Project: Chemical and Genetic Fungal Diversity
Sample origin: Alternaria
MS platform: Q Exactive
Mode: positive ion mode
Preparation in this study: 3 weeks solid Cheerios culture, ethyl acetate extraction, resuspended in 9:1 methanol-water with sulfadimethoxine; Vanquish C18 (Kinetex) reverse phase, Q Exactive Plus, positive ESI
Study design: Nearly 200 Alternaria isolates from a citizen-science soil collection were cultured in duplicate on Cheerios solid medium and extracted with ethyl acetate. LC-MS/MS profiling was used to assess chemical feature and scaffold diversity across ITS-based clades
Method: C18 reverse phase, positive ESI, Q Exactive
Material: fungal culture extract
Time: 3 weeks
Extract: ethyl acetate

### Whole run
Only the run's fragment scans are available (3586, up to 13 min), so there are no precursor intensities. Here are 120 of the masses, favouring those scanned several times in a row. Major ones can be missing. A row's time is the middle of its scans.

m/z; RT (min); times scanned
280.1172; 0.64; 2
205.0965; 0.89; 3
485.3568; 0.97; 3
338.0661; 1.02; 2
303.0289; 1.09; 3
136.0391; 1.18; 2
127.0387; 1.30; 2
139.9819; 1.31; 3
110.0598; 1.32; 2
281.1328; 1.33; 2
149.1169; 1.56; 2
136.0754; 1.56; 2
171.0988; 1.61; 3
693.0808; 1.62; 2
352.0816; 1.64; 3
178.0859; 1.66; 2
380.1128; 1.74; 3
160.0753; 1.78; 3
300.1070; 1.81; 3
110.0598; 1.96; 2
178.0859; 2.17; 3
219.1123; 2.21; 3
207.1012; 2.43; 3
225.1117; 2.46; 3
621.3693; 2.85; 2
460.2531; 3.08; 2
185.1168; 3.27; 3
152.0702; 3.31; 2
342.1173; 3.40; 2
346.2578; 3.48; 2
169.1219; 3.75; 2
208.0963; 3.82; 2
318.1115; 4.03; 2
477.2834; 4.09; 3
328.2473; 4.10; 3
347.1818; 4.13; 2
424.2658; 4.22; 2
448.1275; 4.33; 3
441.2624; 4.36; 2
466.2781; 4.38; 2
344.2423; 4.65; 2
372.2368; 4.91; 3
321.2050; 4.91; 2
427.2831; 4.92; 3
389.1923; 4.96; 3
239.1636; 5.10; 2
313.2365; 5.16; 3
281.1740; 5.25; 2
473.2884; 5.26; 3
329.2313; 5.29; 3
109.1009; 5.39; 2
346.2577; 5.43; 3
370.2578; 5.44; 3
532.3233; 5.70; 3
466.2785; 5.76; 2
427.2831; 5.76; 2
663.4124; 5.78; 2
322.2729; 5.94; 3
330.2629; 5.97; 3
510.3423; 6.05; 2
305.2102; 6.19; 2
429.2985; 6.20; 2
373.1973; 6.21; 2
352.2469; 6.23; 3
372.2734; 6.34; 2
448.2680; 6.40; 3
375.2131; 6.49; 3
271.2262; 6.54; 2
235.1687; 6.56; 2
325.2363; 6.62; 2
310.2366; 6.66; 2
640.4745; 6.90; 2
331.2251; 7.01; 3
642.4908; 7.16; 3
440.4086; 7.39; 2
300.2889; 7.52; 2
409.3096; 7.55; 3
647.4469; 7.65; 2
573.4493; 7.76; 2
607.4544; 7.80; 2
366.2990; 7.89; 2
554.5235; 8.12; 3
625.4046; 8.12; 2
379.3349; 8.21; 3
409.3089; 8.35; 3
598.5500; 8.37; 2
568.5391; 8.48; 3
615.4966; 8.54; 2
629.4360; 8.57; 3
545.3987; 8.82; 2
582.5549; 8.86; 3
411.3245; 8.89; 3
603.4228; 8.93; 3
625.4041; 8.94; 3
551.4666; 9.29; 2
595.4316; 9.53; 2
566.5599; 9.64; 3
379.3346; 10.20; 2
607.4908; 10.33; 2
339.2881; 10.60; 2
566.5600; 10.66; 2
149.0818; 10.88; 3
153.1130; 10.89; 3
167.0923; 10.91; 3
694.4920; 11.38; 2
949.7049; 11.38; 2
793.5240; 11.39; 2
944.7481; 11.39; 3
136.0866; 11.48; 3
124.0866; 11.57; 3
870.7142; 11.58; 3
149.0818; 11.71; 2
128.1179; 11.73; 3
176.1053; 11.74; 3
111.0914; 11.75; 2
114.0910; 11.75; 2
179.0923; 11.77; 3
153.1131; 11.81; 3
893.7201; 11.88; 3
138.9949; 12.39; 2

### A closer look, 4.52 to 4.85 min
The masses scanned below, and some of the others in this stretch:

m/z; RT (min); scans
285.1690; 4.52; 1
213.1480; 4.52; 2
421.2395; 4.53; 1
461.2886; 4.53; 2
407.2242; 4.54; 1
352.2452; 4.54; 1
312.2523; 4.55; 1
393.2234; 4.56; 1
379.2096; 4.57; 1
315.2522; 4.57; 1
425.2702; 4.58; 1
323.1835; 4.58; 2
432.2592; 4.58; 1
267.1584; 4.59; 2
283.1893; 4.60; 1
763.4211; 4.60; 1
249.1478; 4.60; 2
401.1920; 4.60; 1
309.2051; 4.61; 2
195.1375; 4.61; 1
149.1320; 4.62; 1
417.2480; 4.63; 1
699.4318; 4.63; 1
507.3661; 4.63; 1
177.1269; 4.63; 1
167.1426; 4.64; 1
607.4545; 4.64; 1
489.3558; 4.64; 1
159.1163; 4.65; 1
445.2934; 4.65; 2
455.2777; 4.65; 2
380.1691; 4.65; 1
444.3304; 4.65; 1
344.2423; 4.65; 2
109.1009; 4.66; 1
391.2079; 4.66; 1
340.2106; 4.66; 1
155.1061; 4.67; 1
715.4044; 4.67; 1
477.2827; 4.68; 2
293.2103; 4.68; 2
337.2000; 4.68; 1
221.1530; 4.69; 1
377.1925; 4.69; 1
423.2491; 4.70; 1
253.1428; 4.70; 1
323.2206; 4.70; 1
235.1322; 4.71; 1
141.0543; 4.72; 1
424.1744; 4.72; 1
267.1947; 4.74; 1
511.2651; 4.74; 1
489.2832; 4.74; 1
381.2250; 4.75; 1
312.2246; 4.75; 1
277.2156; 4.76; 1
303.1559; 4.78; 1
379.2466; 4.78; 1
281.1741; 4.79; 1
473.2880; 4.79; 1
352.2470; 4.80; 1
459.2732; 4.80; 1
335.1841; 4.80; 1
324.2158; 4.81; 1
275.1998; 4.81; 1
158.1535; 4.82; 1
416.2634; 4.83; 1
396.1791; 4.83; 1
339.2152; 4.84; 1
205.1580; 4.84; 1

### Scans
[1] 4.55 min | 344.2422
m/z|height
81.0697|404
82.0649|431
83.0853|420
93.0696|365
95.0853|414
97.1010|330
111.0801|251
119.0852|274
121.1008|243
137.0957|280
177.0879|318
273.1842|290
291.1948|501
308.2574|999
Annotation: Best ion formula, uncertain: C18H34NO5+. (p = 0.63).
Fragment ions: 291.1948 = C18H27O3+; 273.1842 = C18H25O2+; 137.0957 = C9H13O+; 119.0852 = C9H11+; 111.0801 = C7H11O+; 97.1010 = C7H13+; 95.0853 = C7H11+; 93.0696 = C7H9+; 83.0853 = C6H11+; 82.0649 = C5H8N+; 81.0697 = C6H9+

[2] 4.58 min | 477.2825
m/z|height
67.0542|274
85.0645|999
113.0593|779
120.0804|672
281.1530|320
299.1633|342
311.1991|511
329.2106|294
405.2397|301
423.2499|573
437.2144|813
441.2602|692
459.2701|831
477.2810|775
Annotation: Small ions: 120.0804 C8H10N+, 113.0593 C6H9O2+, 85.0645 C5H9O+, 67.0542 C5H7+. Possible markers: 120.0804 (phenylalanine immonium). No confident formula. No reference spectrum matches.

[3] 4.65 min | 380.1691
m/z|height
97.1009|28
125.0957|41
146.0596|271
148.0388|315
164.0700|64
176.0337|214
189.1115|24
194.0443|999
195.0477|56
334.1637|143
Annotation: Ion formula C19H26NO7+; adduct and structure open. (p = 0.99).
Fragment ions: 334.1637 = C18H24NO5+; 194.0443 = C9H8NO4+; 176.0337 = C9H6NO3+; 164.0700 = C9H10NO2+; 148.0388 = C8H6NO2+; 146.0596 = C9H8NO+; 125.0957 = C8H13O+

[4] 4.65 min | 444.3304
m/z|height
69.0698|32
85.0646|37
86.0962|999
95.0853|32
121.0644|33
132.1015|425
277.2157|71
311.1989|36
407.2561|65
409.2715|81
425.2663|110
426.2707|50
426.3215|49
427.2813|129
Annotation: Ion formula C24H46NO6+; adduct and structure open. (p = 0.99).
Fragment ions: 426.3215 = C24H44NO5+; 132.1015 = C6H14NO2+; 86.0962 = C5H12N+

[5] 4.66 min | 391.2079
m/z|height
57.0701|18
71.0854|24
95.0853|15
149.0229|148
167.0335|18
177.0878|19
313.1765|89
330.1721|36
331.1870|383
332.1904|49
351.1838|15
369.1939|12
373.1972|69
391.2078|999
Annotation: Likely formula C20H32O6 ([M+Na]+, ion C20H32NaO6+). (p = 0.97).
Fragment ions: 391.2078 = C20H32NaO6+ (precursor); 373.1972 = C20H30NaO5+; 331.1870 = C18H28NaO4+; 313.1765 = C18H26NaO3+; 177.0878 = C9H14NaO2+; 167.0335 = C8H7O4+; 149.0229 = C8H5O3+; 95.0853 = C7H11+; 71.0854 = C5H11+; 57.0701 = C4H9+

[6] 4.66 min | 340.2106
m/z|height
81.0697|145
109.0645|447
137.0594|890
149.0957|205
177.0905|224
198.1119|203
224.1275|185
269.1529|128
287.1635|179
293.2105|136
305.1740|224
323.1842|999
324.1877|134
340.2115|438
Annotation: Ion formula C18H30NO5+; adduct and structure open. (p = 0.99).
Fragment ions: 340.2115 = C18H30NO5+ (precursor); 323.1842 = C18H27O5+; 305.1740 = C18H25O4+; 287.1635 = C18H23O3+; 269.1529 = C18H21O2+; 224.1275 = C12H18NO3+; 198.1119 = C10H16NO3+; 177.0905 = C11H13O2+; 149.0957 = C10H13O+; 137.0594 = C8H9O2+; 109.0645 = C7H9O+; 81.0697 = C6H9+

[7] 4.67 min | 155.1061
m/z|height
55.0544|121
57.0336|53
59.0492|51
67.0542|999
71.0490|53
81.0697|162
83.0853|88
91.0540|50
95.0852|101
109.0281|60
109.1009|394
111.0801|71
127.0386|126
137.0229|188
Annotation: Ion formula C9H15O2+; adduct and structure open. (p = 1.00).
Fragment ions: 111.0801 = C7H11O+; 109.1009 = C8H13+; 95.0852 = C7H11+; 91.0540 = C7H7+; 83.0853 = C6H11+; 81.0697 = C6H9+; 71.0490 = C4H7O+; 67.0542 = C5H7+; 59.0492 = C3H7O+; 57.0336 = C3H5O+; 55.0544 = C4H7+

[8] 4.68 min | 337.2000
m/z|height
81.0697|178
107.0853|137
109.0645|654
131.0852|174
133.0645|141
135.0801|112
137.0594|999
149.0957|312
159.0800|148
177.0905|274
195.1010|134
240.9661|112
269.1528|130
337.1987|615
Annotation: Likely formula C19H28O5 ([M+H]+, ion C19H29O5+). (p = 0.75).
Fragment ions: 337.1987 = C19H29O5+ (precursor); 269.1528 = C18H21O2+; 195.1010 = C11H15O3+; 177.0905 = C11H13O2+; 159.0800 = C11H11O+; 149.0957 = C10H13O+; 137.0594 = C8H9O2+; 135.0801 = C9H11O+; 133.0645 = C9H9O+; 131.0852 = C10H11+; 109.0645 = C7H9O+; 107.0853 = C8H11+; 81.0697 = C6H9+

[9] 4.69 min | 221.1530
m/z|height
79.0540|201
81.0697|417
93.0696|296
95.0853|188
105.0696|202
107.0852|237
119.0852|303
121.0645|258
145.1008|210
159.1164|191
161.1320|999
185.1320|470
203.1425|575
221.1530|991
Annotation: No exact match. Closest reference: Walleminone, C=C1CC(O)C(O)C(C)C(=O)CC2C1CC2(C)C ([M+H-H2O]+ 235.1693), shifted by -14.0157 (-CH2). That gives C14H21O2+. The link is tentative.
Fragment ions: 221.1530 = C14H21O2+ (precursor); 203.1425 = C14H19O+; 185.1320 = C14H17+; 161.1320 = C12H17+; 159.1164 = C12H15+; 145.1008 = C11H13+; 121.0645 = C8H9O+; 119.0852 = C9H11+; 107.0852 = C8H11+; 105.0696 = C8H9+; 95.0853 = C7H11+; 93.0696 = C7H9+; 81.0697 = C6H9+; 79.0540 = C6H7+

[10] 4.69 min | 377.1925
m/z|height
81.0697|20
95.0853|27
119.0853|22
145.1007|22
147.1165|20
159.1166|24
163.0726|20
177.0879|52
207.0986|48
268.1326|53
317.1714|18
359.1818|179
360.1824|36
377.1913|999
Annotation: Best ion formula, uncertain: C19H30NaO6+. (p = 0.87).
Fragment ions: 377.1913 = C19H30NaO6+ (precursor); 359.1818 = C19H28NaO5+; 317.1714 = C17H26NaO4+; 207.0986 = C10H16NaO3+; 177.0879 = C9H14NaO2+; 163.0726 = C8H12NaO2+; 159.1166 = C12H15+; 147.1165 = C11H15+; 145.1007 = C11H13+; 119.0853 = C9H11+; 95.0853 = C7H11+; 81.0697 = C6H9+

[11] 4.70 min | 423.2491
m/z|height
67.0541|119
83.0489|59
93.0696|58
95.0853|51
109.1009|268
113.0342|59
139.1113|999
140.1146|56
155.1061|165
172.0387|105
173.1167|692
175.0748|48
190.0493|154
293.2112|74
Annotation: Small ions: 173.1167 C9H17O3+, 155.1061 C9H15O2+, 139.1113 C9H15O+, 113.0342 C4H5N2O2+, 109.1009 C8H13+, 95.0853 C7H11+, 93.0696 C7H9+, 83.0489 C5H7O+, 67.0541 C5H7+. No confident formula. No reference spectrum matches.

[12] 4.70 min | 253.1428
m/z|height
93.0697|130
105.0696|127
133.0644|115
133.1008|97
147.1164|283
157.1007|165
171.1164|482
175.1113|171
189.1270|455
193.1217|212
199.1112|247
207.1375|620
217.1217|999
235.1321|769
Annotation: Ion formula C14H21O4+; adduct and structure open. (p = 1.00).
Fragment ions: 235.1321 = C14H19O3+; 217.1217 = C14H17O2+; 207.1375 = C13H19O2+; 199.1112 = C14H15O+; 193.1217 = C12H17O2+; 189.1270 = C13H17O+; 175.1113 = C12H15O+; 171.1164 = C13H15+; 157.1007 = C12H13+; 147.1164 = C11H15+; 133.0644 = C9H9O+; 105.0696 = C8H9+; 93.0697 = C7H9+

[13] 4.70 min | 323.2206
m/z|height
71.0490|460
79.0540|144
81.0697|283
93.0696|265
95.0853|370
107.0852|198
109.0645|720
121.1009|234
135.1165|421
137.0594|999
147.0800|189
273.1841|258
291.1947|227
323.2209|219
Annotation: Ion formula C19H31O4+; adduct and structure open. (p = 1.00).
Fragment ions: 323.2209 = C19H31O4+ (precursor); 291.1947 = C18H27O3+; 273.1841 = C18H25O2+; 147.0800 = C10H11O+; 137.0594 = C8H9O2+; 135.1165 = C10H15+; 109.0645 = C7H9O+; 107.0852 = C8H11+; 95.0853 = C7H11+; 93.0696 = C7H9+; 81.0697 = C6H9+; 79.0540 = C6H7+; 71.0490 = C4H7O+

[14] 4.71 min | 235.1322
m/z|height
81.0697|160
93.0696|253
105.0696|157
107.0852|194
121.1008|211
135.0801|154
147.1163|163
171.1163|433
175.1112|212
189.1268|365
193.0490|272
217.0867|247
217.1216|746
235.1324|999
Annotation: Ion formula C14H19O3+; adduct and structure open. (p = 1.00).
Fragment ions: 235.1324 = C14H19O3+ (precursor); 217.1216 = C14H17O2+; 189.1268 = C13H17O+; 175.1112 = C12H15O+; 171.1163 = C13H15+; 147.1163 = C11H15+; 135.0801 = C9H11O+; 107.0852 = C8H11+; 105.0696 = C8H9+; 93.0696 = C7H9+; 81.0697 = C6H9+

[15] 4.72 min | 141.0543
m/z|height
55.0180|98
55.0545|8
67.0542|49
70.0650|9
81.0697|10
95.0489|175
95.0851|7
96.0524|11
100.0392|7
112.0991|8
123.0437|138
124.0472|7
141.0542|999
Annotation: Ion formula C7H9O3+; adduct and structure open. (p = 1.00).
Fragment ions: 141.0542 = C7H9O3+ (precursor); 123.0437 = C7H7O2+; 95.0489 = C6H7O+; 67.0542 = C5H7+; 55.0545 = C4H7+; 55.0180 = C3H3O+

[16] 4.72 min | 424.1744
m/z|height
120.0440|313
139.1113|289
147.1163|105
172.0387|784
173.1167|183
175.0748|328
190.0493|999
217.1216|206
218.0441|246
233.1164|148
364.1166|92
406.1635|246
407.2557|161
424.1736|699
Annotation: Likely formula C24H25NO6 ([M+H]+, ion C24H26NO6+). (p = 0.87).
Fragment ions: 424.1736 = C24H26NO6+ (precursor); 406.1635 = C24H24NO5+; 364.1166 = C21H18NO5+; 233.1164 = C14H17O3+; 218.0441 = C11H8NO4+; 217.1216 = C14H17O2+; 190.0493 = C10H8NO3+; 175.0748 = C11H11O2+; 173.1167 = C9H17O3+; 172.0387 = C10H6NO2+; 147.1163 = C11H15+; 139.1113 = C9H15O+; 120.0440 = C7H6NO+

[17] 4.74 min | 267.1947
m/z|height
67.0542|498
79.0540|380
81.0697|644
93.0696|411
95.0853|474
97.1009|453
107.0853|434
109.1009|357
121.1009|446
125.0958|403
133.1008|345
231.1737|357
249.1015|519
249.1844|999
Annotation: Ion formula C16H27O3+; adduct and structure open. (p = 1.00).
Fragment ions: 249.1844 = C16H25O2+; 231.1737 = C16H23O+; 125.0958 = C8H13O+; 109.1009 = C8H13+; 107.0853 = C8H11+; 97.1009 = C7H13+; 95.0853 = C7H11+; 93.0696 = C7H9+; 81.0697 = C6H9+; 79.0540 = C6H7+; 67.0542 = C5H7+

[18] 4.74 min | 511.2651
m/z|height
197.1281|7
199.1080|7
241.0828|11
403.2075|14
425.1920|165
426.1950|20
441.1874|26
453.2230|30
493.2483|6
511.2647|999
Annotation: Best ion formula, uncertain: C28H40NaO7+. (p = 0.87).
Fragment ions: 511.2647 = C28H40NaO7+ (precursor); 453.2230 = C25H34NaO6+; 441.1874 = C23H30NaO7+; 425.1920 = C23H30NaO6+; 403.2075 = C21H32NaO6+; 241.0828 = C13H14NaO3+; 199.1080 = C12H16NaO+
Candidates for C28H40O7 [M+Na]+, with the chance of each: Isocochlioquinone c, CCC(C)C(=O)C(C)c1cc(O)c2c(c1O)OC1(C)CCC3OC(C(C)(C)O)CCC3(C)C1C2=O 5%; CC(=O)C1=C(O)C(CC=C(C)C)(CC2OC2(C)C)C(=O)C2(CC3C(CCC3(C)O)C(C)(O)C2)C1=O (in silico) 4%; CC(=O)C1=C(O)C(CC=C(C)C)(CC=C(C)C)C(=O)C2(CC3C(CCC3(C)O)C(C)(OO)C2)C1=O 3%; not listed 88%

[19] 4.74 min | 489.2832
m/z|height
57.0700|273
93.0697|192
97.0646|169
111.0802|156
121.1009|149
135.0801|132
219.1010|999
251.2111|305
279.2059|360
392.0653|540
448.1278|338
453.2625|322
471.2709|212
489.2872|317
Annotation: Ion formula C28H41O7+; adduct and structure open. (p = 0.92).
Fragment ions: 489.2872 = C28H41O7+ (precursor); 453.2625 = C28H37O5+; 219.1010 = C13H15O3+; 135.0801 = C9H11O+; 111.0802 = C7H11O+; 97.0646 = C6H9O+; 93.0697 = C7H9+; 57.0700 = C4H9+

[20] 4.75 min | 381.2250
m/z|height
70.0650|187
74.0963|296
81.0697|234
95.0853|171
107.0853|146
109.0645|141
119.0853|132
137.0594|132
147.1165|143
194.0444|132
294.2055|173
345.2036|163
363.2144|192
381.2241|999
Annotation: Losses from the precursor: H2O to 363.2144, 2 H2O to 345.2036. Small ions: 147.1165 C11H15+, 137.0594 C8H9O2+, 119.0853 C9H11+, 109.0645 C7H9O+, 107.0853 C8H11+, 95.0853 C7H11+, 81.0697 C6H9+, 74.0963 C4H12N+, 70.0650 C4H8N+. Possible markers: 70.0650 (proline immonium). No confident formula. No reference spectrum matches.

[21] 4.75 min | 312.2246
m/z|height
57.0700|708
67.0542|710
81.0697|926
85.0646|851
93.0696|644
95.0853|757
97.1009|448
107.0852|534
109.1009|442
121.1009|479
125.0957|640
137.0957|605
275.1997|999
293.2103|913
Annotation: Best ion formula, uncertain: C18H31O4+. What was isolated is the M+1 isotope of that ion. (p = 0.77)

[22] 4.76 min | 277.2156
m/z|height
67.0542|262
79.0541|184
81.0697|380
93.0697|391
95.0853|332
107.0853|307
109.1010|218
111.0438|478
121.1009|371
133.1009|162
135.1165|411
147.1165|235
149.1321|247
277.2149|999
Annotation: Ion formula C18H29O2+; adduct and structure open. (p = 1.00).
Fragment ions: 277.2149 = C18H29O2+ (precursor); 149.1321 = C11H17+; 147.1165 = C11H15+; 135.1165 = C10H15+; 111.0438 = C6H7O2+; 109.1010 = C8H13+; 107.0853 = C8H11+; 95.0853 = C7H11+; 93.0697 = C7H9+; 81.0697 = C6H9+; 79.0541 = C6H7+; 67.0542 = C5H7+

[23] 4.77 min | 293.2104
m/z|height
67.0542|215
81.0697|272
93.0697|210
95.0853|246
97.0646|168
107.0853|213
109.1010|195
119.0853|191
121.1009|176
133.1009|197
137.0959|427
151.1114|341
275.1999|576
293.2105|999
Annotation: Ion formula C18H29O3+; adduct and structure open. (p = 1.00).
Fragment ions: 293.2105 = C18H29O3+ (precursor); 275.1999 = C18H27O2+; 151.1114 = C10H15O+; 137.0959 = C9H13O+; 119.0853 = C9H11+; 109.1010 = C8H13+; 107.0853 = C8H11+; 97.0646 = C6H9O+; 95.0853 = C7H11+; 93.0697 = C7H9+; 81.0697 = C6H9+; 67.0542 = C5H7+

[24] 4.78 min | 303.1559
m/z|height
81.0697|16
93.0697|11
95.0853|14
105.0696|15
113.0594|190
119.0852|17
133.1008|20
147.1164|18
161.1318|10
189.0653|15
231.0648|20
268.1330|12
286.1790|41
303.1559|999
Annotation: Likely formula C16H24O4 ([M+Na]+, ion C16H24NaO4+). (p = 0.84).
Fragment ions: 303.1559 = C16H24NaO4+ (precursor); 161.1318 = C12H17+; 147.1164 = C11H15+; 119.0852 = C9H11+; 113.0594 = C6H9O2+; 105.0696 = C8H9+; 95.0853 = C7H11+; 93.0697 = C7H9+; 81.0697 = C6H9+

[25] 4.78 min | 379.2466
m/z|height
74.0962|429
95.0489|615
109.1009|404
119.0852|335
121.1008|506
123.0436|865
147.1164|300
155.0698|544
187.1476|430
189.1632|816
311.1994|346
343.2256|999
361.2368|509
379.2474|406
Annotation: Likely formula C22H34O5 ([M+H]+, ion C22H35O5+). (p = 0.97).
Fragment ions: 379.2474 = C22H35O5+ (precursor); 361.2368 = C22H33O4+; 343.2256 = C22H31O3+; 311.1994 = C21H27O2+; 189.1632 = C14H21+; 187.1476 = C14H19+; 155.0698 = C8H11O3+; 147.1164 = C11H15+; 123.0436 = C7H7O2+; 119.0852 = C9H11+; 109.1009 = C8H13+; 95.0489 = C6H7O+

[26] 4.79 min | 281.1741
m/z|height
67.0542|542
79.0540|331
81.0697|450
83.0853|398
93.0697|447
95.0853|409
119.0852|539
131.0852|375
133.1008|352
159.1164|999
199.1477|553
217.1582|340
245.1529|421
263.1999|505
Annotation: Elutes with scan 24, and the two masses fit one molecule, C16H24O4, as [M+Na]+ there and [M+H]+ here. So this ion is probably C16H25O4+.
Fragment ions: 245.1529 = C16H21O2+; 217.1582 = C15H21O+; 199.1477 = C15H19+; 159.1164 = C12H15+; 131.0852 = C10H11+; 119.0852 = C9H11+; 95.0853 = C7H11+; 93.0697 = C7H9+; 83.0853 = C6H11+; 81.0697 = C6H9+; 79.0540 = C6H7+; 67.0542 = C5H7+

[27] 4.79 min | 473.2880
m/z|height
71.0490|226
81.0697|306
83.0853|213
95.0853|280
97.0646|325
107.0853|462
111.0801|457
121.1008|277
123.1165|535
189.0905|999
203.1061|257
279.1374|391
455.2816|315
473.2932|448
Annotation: Best ion formula, uncertain: C28H41O6+. (p = 0.81).
Fragment ions: 473.2932 = C28H41O6+ (precursor); 203.1061 = C13H15O2+; 189.0905 = C12H13O2+; 123.1165 = C9H15+; 111.0801 = C7H11O+; 107.0853 = C8H11+; 97.0646 = C6H9O+; 95.0853 = C7H11+; 83.0853 = C6H11+; 81.0697 = C6H9+; 71.0490 = C4H7O+

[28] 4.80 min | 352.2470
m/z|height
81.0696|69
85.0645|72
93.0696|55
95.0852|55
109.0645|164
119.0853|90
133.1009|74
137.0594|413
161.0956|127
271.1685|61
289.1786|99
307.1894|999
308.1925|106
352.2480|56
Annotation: Ion formula C20H34NO4+; adduct and structure open. (p = 0.99).
Fragment ions: 352.2480 = C20H34NO4+ (precursor); 307.1894 = C18H27O4+; 289.1786 = C18H25O3+; 271.1685 = C18H23O2+; 161.0956 = C11H13O+; 137.0594 = C8H9O2+; 119.0853 = C9H11+; 109.0645 = C7H9O+; 95.0852 = C7H11+; 93.0696 = C7H9+; 85.0645 = C5H9O+; 81.0696 = C6H9+

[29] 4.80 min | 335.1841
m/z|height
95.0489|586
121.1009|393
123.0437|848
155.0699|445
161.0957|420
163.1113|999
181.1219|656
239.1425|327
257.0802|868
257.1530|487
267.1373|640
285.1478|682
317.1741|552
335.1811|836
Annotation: Losses from the precursor: H2O to 317.1741. Small ions: 163.1113 C11H15O+, 155.0699 C8H11O3+, 123.0437 C7H7O2+, 95.0489 C6H7O+. No confident formula. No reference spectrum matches.

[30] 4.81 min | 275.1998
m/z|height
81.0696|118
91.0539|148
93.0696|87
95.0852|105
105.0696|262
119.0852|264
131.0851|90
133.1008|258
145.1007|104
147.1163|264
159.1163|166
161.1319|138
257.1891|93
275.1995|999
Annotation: Ion formula C18H27O2+; adduct and structure open. May be an in-source fragment. (p = 1.00).
Fragment ions: 275.1995 = C18H27O2+ (precursor); 257.1891 = C18H25O+; 161.1319 = C12H17+; 159.1163 = C12H15+; 147.1163 = C11H15+; 145.1007 = C11H13+; 131.0851 = C10H11+; 119.0852 = C9H11+; 105.0696 = C8H9+; 95.0852 = C7H11+; 93.0696 = C7H9+; 91.0539 = C7H7+; 81.0696 = C6H9+

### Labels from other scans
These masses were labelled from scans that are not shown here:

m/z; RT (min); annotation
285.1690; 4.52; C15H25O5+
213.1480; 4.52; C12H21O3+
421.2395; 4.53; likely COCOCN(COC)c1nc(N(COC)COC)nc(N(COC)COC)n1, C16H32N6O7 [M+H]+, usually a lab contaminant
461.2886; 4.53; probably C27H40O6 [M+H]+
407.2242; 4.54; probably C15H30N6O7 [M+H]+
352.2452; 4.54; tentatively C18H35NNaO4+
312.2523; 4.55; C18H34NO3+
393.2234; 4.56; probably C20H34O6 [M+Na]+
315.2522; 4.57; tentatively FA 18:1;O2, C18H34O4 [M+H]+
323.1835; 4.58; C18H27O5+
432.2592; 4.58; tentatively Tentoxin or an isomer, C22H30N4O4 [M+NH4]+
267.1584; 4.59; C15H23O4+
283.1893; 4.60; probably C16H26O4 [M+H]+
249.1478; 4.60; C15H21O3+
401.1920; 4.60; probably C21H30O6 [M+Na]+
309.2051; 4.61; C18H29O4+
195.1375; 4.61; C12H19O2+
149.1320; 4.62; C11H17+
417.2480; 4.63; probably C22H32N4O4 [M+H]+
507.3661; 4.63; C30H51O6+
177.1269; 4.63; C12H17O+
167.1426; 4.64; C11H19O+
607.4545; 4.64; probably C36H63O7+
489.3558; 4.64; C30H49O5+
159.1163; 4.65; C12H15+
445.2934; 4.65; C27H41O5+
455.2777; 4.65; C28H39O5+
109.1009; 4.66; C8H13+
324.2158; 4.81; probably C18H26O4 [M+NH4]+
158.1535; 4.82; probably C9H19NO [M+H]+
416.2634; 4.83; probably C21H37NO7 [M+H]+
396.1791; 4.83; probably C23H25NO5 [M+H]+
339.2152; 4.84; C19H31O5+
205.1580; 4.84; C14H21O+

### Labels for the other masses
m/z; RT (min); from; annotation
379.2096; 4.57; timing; probably [M+H]+ of the molecule that gives 401.1920 (C21H30O6)
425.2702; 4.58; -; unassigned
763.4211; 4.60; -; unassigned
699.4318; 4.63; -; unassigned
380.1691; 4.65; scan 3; C19H26NO7+
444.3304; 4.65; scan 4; C24H46NO6+
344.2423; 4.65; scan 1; tentatively C18H34NO5+
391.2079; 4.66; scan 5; probably C20H32O6 [M+Na]+
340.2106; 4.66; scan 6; C18H30NO5+
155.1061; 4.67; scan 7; C9H15O2+
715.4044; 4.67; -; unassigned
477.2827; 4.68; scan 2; unassigned
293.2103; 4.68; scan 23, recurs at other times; C18H29O3+ (perhaps background, or a peak's tail)
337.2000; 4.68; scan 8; probably C19H28O5 [M+H]+
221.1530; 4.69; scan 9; C14H21O2+
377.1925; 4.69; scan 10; tentatively C19H30NaO6+
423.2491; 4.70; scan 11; unassigned
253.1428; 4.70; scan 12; C14H21O4+
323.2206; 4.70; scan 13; C19H31O4+
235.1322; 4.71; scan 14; C14H19O3+
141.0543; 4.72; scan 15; C7H9O3+
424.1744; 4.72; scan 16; probably C24H25NO6 [M+H]+
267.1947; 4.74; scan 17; C16H27O3+
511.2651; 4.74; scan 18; tentatively C28H40NaO7+
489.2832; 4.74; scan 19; C28H41O7+
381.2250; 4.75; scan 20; unassigned
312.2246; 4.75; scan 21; perhaps an isotope peak of C18H31O4+
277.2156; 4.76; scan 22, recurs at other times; C18H29O2+ (perhaps background, or a peak's tail)
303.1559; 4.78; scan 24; probably C16H24O4 [M+Na]+
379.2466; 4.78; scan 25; probably C22H34O5 [M+H]+
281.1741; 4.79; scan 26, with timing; probably [M+H]+ of the molecule that gives 303.1559 (C16H24O4)
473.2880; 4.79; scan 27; tentatively C28H41O6+
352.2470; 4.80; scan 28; C20H34NO4+
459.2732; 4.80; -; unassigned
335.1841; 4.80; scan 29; unassigned
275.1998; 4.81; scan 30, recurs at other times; C18H27O2+ (perhaps background, or a peak's tail)

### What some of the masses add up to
- At 4.60 min, 2 masses probably come from one molecule, C21H30O6: 401.1920 [M+Na]+ and 379.2096 [M+H]+.
- At 4.78 min, 2 masses probably come from one molecule, C16H24O4: 303.1559 [M+Na]+ and 281.1741 [M+H]+.